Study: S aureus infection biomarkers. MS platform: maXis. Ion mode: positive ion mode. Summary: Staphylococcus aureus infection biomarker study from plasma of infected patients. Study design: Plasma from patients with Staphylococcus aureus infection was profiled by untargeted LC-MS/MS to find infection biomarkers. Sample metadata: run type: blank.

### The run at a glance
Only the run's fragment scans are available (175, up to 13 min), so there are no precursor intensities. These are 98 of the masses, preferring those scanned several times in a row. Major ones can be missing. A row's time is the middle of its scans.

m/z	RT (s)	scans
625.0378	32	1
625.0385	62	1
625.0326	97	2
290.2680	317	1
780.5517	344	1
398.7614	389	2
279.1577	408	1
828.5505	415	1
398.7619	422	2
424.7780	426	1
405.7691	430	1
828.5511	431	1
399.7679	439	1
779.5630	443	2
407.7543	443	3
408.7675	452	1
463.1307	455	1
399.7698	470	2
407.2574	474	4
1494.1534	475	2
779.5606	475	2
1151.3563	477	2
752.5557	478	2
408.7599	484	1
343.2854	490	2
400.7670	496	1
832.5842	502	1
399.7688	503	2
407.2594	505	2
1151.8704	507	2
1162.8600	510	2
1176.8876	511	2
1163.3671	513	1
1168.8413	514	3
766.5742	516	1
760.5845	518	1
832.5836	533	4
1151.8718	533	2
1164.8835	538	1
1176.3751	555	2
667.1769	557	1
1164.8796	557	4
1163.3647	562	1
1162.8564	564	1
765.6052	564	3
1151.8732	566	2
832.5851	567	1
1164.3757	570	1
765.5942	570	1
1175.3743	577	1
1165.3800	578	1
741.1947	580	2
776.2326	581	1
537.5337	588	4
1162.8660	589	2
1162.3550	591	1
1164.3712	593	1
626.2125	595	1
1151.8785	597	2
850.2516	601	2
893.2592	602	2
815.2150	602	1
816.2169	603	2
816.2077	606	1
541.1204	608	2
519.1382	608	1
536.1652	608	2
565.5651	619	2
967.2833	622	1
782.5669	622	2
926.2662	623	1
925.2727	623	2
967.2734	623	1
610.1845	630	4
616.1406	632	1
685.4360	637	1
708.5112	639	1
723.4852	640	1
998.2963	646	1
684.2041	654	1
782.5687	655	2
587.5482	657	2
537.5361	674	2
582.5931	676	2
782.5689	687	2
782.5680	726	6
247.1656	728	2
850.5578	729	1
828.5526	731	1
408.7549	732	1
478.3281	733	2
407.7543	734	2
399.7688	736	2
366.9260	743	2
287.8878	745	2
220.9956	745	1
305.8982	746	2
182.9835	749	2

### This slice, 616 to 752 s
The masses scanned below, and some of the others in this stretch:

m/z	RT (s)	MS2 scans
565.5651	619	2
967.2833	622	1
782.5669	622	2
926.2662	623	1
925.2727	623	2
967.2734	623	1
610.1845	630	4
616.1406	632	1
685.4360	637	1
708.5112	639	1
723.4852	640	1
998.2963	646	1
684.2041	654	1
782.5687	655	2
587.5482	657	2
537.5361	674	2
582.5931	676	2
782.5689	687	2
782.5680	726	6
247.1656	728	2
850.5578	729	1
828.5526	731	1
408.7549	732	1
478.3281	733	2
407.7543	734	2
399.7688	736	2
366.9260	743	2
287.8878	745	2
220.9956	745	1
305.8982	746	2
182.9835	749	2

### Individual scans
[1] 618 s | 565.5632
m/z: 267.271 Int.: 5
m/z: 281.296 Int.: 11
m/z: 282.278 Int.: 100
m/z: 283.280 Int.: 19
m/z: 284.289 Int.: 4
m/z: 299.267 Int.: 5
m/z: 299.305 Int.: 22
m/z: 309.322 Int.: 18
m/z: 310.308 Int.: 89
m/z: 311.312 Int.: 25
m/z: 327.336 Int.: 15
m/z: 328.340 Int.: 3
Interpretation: [M+H]+ of C36H72N2O2; probably N-[2-(hexadecanoylamino)ethyl]octadecanamide, CCCCCCCCCCCCCCCCCC(=O)NCCNC(=O)CCCCCCCCCCCCCCC or a near isomer. Class: Fatty Acyls.
Peak assignments:
327.336 = C20H43N2O+
310.308 = C20H40NO+
309.322 = C20H41N2+
299.305 = C18H39N2O+
299.267 = C17H35N2O2+
282.278 = C18H36NO+
281.296 = C18H37N2+

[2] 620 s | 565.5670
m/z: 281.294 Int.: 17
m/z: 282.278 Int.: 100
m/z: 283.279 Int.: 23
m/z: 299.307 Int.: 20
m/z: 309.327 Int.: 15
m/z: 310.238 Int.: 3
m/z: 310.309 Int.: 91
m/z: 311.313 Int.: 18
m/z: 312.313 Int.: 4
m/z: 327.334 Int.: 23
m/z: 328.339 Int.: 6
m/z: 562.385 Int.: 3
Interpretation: [M+H]+ of C36H72N2O2; probably N-[2-(hexadecanoylamino)ethyl]octadecanamide, CCCCCCCCCCCCCCCCCC(=O)NCCNC(=O)CCCCCCCCCCCCCCC or a near isomer.
Peak assignments:
327.334 = C20H43N2O+
310.309 = C20H40NO+
309.327 = C20H41N2+
299.307 = C18H39N2O+
282.278 = C18H36NO+
281.294 = C18H37N2+

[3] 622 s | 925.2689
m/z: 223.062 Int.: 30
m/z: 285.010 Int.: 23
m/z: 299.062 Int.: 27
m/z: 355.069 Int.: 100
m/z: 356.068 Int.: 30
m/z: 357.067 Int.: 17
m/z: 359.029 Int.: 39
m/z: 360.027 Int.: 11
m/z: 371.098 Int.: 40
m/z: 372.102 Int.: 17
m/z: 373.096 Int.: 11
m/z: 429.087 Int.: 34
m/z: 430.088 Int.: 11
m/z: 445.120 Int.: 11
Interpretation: Reads as siloxane background ion.

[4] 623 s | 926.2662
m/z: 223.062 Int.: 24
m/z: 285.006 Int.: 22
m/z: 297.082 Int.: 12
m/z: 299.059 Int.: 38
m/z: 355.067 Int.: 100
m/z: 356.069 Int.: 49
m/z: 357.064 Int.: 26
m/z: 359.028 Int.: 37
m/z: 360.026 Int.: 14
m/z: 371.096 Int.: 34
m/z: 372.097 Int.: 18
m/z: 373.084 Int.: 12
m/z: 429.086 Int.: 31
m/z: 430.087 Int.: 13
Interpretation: Reads as siloxane background ion.

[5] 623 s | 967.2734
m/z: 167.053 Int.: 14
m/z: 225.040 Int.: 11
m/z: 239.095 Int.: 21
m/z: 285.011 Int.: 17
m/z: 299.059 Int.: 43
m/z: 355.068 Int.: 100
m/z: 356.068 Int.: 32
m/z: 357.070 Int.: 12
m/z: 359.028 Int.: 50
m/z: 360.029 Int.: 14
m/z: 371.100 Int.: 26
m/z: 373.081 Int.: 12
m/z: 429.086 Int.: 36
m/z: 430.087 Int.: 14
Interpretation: Reads as siloxane background ion.

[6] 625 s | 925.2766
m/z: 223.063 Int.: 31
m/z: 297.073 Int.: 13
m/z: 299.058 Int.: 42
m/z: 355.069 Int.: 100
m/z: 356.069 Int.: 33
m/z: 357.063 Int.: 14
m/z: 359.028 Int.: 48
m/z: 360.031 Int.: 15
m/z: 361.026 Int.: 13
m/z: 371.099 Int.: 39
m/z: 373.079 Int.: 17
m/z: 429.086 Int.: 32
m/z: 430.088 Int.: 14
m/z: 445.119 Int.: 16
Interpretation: Reads as siloxane background ion.

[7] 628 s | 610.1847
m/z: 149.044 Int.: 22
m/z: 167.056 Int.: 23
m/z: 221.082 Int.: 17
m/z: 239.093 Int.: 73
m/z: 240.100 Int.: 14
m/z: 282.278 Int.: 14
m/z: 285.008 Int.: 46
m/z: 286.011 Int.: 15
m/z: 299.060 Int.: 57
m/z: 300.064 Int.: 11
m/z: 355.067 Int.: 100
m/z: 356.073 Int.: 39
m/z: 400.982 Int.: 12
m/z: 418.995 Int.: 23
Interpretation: Reads as siloxane background ion.

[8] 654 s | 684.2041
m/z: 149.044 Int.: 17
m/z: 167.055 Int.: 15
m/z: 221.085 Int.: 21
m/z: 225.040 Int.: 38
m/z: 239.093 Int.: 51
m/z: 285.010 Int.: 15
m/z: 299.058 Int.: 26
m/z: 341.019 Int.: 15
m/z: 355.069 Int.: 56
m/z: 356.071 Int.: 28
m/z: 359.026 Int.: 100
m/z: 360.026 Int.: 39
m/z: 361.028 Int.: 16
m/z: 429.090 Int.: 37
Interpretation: Reads as siloxane background ion.

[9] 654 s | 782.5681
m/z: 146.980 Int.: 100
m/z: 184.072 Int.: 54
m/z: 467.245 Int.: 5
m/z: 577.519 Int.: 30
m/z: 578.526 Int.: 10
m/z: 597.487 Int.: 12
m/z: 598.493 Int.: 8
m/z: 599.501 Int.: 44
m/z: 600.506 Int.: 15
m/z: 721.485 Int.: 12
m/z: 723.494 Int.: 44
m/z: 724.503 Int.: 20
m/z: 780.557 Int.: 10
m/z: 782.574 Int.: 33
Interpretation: Likely the lipid PC 34:1 (C42H82NO8P, [M+Na]+).
Peak assignments:
723.494 = C39H73NaO8P+ (loss of C3H9N)
146.980 = C2H5NaO4P+

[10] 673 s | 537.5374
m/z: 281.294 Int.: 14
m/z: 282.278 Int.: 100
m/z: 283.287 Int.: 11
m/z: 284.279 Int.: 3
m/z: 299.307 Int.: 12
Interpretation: Tentatively N-[2-(hexadecanoylamino)ethyl]hexadecanamide, CCCCCCCCCCCCCCCC(=O)NCCNC(=O)CCCCCCCCCCCCCCC or a related isomer (C34H68N2O2, [M+H]+).
Peak assignments:
299.307 = C18H39N2O+
282.278 = C18H36NO+
281.294 = C18H37N2+

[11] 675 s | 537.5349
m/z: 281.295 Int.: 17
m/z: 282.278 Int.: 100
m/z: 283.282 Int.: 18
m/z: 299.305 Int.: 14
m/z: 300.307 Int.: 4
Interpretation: Tentatively N-[2-(hexadecanoylamino)ethyl]hexadecanamide, CCCCCCCCCCCCCCCC(=O)NCCNC(=O)CCCCCCCCCCCCCCC or a related isomer (C34H68N2O2, [M+H]+).
Peak assignments:
299.305 = C18H39N2O+
282.278 = C18H36NO+
281.295 = C18H37N2+

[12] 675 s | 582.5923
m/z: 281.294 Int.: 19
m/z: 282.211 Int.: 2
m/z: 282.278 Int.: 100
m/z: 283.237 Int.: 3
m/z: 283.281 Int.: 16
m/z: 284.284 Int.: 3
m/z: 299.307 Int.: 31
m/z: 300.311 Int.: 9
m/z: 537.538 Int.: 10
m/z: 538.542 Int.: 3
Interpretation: [M+NH4]+ of C36H72N2O2; probably N-[2-(hexadecanoylamino)ethyl]octadecanamide, CCCCCCCCCCCCCCCCCC(=O)NCCNC(=O)CCCCCCCCCCCCCCC or a near isomer.
Peak assignments:
537.538 = C34H69N2O2+ (loss of C2H7N)
299.307 = C18H39N2O+
282.278 = C18H36NO+
281.294 = C18H37N2+

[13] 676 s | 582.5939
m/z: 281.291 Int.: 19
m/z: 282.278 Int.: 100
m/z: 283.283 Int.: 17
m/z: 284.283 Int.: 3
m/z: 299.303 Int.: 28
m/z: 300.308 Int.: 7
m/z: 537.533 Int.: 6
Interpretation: [M+NH4]+ of C36H72N2O2; probably N-[2-(hexadecanoylamino)ethyl]octadecanamide, CCCCCCCCCCCCCCCCCC(=O)NCCNC(=O)CCCCCCCCCCCCCCC or a near isomer.
Peak assignments:
537.533 = C34H69N2O2+ (loss of C2H7N)
299.303 = C18H39N2O+
282.278 = C18H36NO+
281.291 = C18H37N2+

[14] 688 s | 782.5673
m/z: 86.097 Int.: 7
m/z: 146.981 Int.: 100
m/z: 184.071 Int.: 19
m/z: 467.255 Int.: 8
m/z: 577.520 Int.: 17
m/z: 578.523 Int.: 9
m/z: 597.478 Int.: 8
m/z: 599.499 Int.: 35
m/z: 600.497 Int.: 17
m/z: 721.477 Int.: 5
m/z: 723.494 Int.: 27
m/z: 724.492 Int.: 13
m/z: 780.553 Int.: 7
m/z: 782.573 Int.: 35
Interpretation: Likely the lipid PC 34:1 (C42H82NO8P, [M+Na]+).
Peak assignments:
782.573 = C42H82NNaO8P+ precursor
724.492 = C38H72NNaO8P+ (loss of C4H10)
723.494 = C39H73NaO8P+ (loss of C3H9N)
600.497 = C36H67NNaO4+ (loss of C6H15O4P)
577.520 = C37H69O4+
467.255 = C23H41NaO6P+
146.981 = C2H5NaO4P+
86.097 = C5H12N+

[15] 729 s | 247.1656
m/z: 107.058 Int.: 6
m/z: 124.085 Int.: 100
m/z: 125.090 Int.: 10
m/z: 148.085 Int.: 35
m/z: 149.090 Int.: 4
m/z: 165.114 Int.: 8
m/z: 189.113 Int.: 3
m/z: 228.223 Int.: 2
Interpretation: Tentative composition C12H19N6+.
Peak assignments:
165.114 = C8H13N4+ (loss of C4H6N2)
148.085 = C8H10N3+ (loss of C4H9N3)
124.085 = C6H10N3+ (loss of C6H9N3)

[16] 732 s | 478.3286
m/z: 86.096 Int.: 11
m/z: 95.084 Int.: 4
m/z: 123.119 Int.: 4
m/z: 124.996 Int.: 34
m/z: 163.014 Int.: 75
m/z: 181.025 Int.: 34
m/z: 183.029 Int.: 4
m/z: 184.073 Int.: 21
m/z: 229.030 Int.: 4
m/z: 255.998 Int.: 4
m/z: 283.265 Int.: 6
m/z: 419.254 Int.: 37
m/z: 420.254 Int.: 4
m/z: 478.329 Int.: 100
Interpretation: Tentatively the lipid LPC O-16:2 (C24H48NO6P, [M+H]+).
Peak assignments:
478.329 = C24H49NO6P+ precursor
420.254 = C20H39NO6P+ (loss of C4H10)
419.254 = C21H40O6P+ (loss of C3H9N)
181.025 = C5H10O5P+
163.014 = C5H8O4P+
95.084 = C7H11+
86.096 = C5H12N+

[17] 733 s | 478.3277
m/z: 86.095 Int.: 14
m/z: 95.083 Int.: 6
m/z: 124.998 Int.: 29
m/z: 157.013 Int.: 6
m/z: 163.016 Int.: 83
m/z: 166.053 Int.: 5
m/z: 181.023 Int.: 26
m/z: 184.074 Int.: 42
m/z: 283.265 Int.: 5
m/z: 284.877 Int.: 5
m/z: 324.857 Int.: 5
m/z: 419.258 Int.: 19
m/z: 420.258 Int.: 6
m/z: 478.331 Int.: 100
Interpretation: Ion C24H49NO6P+, likely [M+H]+ of C24H48NO6P; structure open.
Peak assignments:
478.331 = C24H49NO6P+ precursor
419.258 = C21H40O6P+ (loss of C3H9N)
163.016 = C5H8O4P+
124.998 = C2H6O4P+
86.095 = C5H12N+

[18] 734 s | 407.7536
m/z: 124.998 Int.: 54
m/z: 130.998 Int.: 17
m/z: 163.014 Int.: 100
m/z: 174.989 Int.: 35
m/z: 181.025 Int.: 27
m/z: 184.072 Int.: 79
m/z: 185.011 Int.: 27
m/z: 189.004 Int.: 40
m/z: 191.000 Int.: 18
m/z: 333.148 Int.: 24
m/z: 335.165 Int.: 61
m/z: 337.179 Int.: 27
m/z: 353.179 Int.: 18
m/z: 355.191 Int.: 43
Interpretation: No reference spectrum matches. No formula scored well.

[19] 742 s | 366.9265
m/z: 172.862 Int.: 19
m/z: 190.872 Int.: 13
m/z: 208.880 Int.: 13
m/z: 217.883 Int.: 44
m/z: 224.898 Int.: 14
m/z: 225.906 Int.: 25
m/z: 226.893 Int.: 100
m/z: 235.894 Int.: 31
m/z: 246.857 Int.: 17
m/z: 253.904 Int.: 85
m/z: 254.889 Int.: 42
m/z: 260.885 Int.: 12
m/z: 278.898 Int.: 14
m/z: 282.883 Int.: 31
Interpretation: Reads as inorganic or metal-containing ion.

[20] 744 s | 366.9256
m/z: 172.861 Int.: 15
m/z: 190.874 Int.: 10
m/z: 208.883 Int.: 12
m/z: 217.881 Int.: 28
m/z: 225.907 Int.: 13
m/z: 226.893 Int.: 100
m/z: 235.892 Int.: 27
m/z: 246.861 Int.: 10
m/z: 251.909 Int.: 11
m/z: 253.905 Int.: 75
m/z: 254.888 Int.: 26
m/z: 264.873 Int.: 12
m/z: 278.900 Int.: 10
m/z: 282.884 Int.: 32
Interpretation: Reads as inorganic or metal-containing ion.

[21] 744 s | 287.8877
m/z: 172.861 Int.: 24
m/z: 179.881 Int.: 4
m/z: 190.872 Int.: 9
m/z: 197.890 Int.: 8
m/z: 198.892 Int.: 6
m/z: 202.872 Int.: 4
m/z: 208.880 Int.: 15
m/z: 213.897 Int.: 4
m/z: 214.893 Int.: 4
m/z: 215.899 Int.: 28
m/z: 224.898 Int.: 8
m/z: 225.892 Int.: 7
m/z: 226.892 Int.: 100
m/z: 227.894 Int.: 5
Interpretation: Reads as inorganic or metal-containing ion.

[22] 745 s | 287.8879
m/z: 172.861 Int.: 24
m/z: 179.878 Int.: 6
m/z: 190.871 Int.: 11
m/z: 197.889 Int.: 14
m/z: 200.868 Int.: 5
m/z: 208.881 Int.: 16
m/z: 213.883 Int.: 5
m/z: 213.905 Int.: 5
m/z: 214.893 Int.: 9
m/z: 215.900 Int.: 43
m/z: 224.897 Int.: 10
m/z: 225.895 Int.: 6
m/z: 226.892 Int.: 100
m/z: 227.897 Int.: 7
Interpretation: Reads as inorganic or metal-containing ion.

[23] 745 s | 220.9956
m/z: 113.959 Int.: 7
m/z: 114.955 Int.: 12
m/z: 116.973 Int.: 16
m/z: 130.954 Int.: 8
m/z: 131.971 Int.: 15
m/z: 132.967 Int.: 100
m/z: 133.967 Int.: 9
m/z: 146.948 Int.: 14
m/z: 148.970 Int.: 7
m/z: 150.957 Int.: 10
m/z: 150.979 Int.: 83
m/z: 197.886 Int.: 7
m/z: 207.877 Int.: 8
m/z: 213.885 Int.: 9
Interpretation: Reads as inorganic or metal-containing ion.

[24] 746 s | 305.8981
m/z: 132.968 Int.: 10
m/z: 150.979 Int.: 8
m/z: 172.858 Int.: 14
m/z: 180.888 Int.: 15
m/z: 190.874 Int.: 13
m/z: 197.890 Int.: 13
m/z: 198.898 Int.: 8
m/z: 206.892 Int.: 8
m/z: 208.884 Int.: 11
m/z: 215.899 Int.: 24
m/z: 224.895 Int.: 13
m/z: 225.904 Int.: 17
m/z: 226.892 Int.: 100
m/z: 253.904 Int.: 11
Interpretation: Reads as inorganic or metal-containing ion.

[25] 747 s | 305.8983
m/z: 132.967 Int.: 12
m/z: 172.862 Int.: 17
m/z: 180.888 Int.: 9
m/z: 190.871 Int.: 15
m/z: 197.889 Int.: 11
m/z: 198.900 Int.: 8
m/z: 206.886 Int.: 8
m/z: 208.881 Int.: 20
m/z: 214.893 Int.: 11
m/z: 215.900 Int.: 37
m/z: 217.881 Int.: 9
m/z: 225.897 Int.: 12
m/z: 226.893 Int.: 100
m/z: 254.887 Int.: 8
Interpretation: Reads as inorganic or metal-containing ion.

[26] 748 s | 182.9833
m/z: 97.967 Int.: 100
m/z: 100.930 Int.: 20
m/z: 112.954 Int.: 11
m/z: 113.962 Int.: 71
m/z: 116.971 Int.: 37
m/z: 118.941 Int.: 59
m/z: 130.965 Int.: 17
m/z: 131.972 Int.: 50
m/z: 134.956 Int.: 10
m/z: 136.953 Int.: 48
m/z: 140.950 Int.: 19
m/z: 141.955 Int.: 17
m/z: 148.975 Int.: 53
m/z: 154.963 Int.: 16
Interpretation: Reads as inorganic or metal-containing ion.

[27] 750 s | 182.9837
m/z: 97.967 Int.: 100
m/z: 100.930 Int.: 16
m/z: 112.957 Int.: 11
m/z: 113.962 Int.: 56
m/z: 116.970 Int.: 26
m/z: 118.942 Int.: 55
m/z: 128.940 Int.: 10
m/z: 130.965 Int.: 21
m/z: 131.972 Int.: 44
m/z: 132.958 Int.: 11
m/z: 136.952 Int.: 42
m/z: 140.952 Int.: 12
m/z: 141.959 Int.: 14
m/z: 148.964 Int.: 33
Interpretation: Reads as inorganic or metal-containing ion.

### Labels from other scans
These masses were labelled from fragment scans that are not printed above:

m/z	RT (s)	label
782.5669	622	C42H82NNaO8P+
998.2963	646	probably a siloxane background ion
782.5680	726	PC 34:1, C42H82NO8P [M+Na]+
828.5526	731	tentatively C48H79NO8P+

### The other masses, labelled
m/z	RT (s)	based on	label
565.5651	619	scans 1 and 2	likely N-[2-(hexadecanoylamino)ethyl]octadecanamide or an isomer, C36H72N2O2 [M+H]+, usually a lab contaminant
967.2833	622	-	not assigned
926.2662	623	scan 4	probably a siloxane background ion
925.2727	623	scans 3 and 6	probably a siloxane background ion
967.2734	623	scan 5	probably a siloxane background ion
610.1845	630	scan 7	probably a siloxane background ion
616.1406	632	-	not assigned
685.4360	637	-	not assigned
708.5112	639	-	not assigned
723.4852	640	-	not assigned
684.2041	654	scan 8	probably a siloxane background ion
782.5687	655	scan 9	likely PC 34:1, C42H82NO8P [M+Na]+
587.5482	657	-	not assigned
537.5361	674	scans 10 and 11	tentatively N-[2-(hexadecanoylamino)ethyl]hexadecanamide or an isomer, C34H68N2O2 [M+H]+, usually a lab contaminant
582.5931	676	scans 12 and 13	likely N-[2-(hexadecanoylamino)ethyl]octadecanamide or an isomer, C36H72N2O2 [M+NH4]+, usually a lab contaminant
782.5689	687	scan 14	likely PC 34:1, C42H82NO8P [M+Na]+
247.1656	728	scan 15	tentatively C12H19N6+
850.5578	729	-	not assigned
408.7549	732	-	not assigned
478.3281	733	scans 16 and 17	tentatively LPC O-16:2, C24H48NO6P [M+H]+
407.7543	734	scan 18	not assigned
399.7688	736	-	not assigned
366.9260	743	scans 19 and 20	probably an inorganic or metal-containing ion
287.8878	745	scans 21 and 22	probably an inorganic or metal-containing ion
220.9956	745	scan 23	probably an inorganic or metal-containing ion
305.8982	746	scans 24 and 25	probably an inorganic or metal-containing ion
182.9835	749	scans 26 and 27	probably an inorganic or metal-containing ion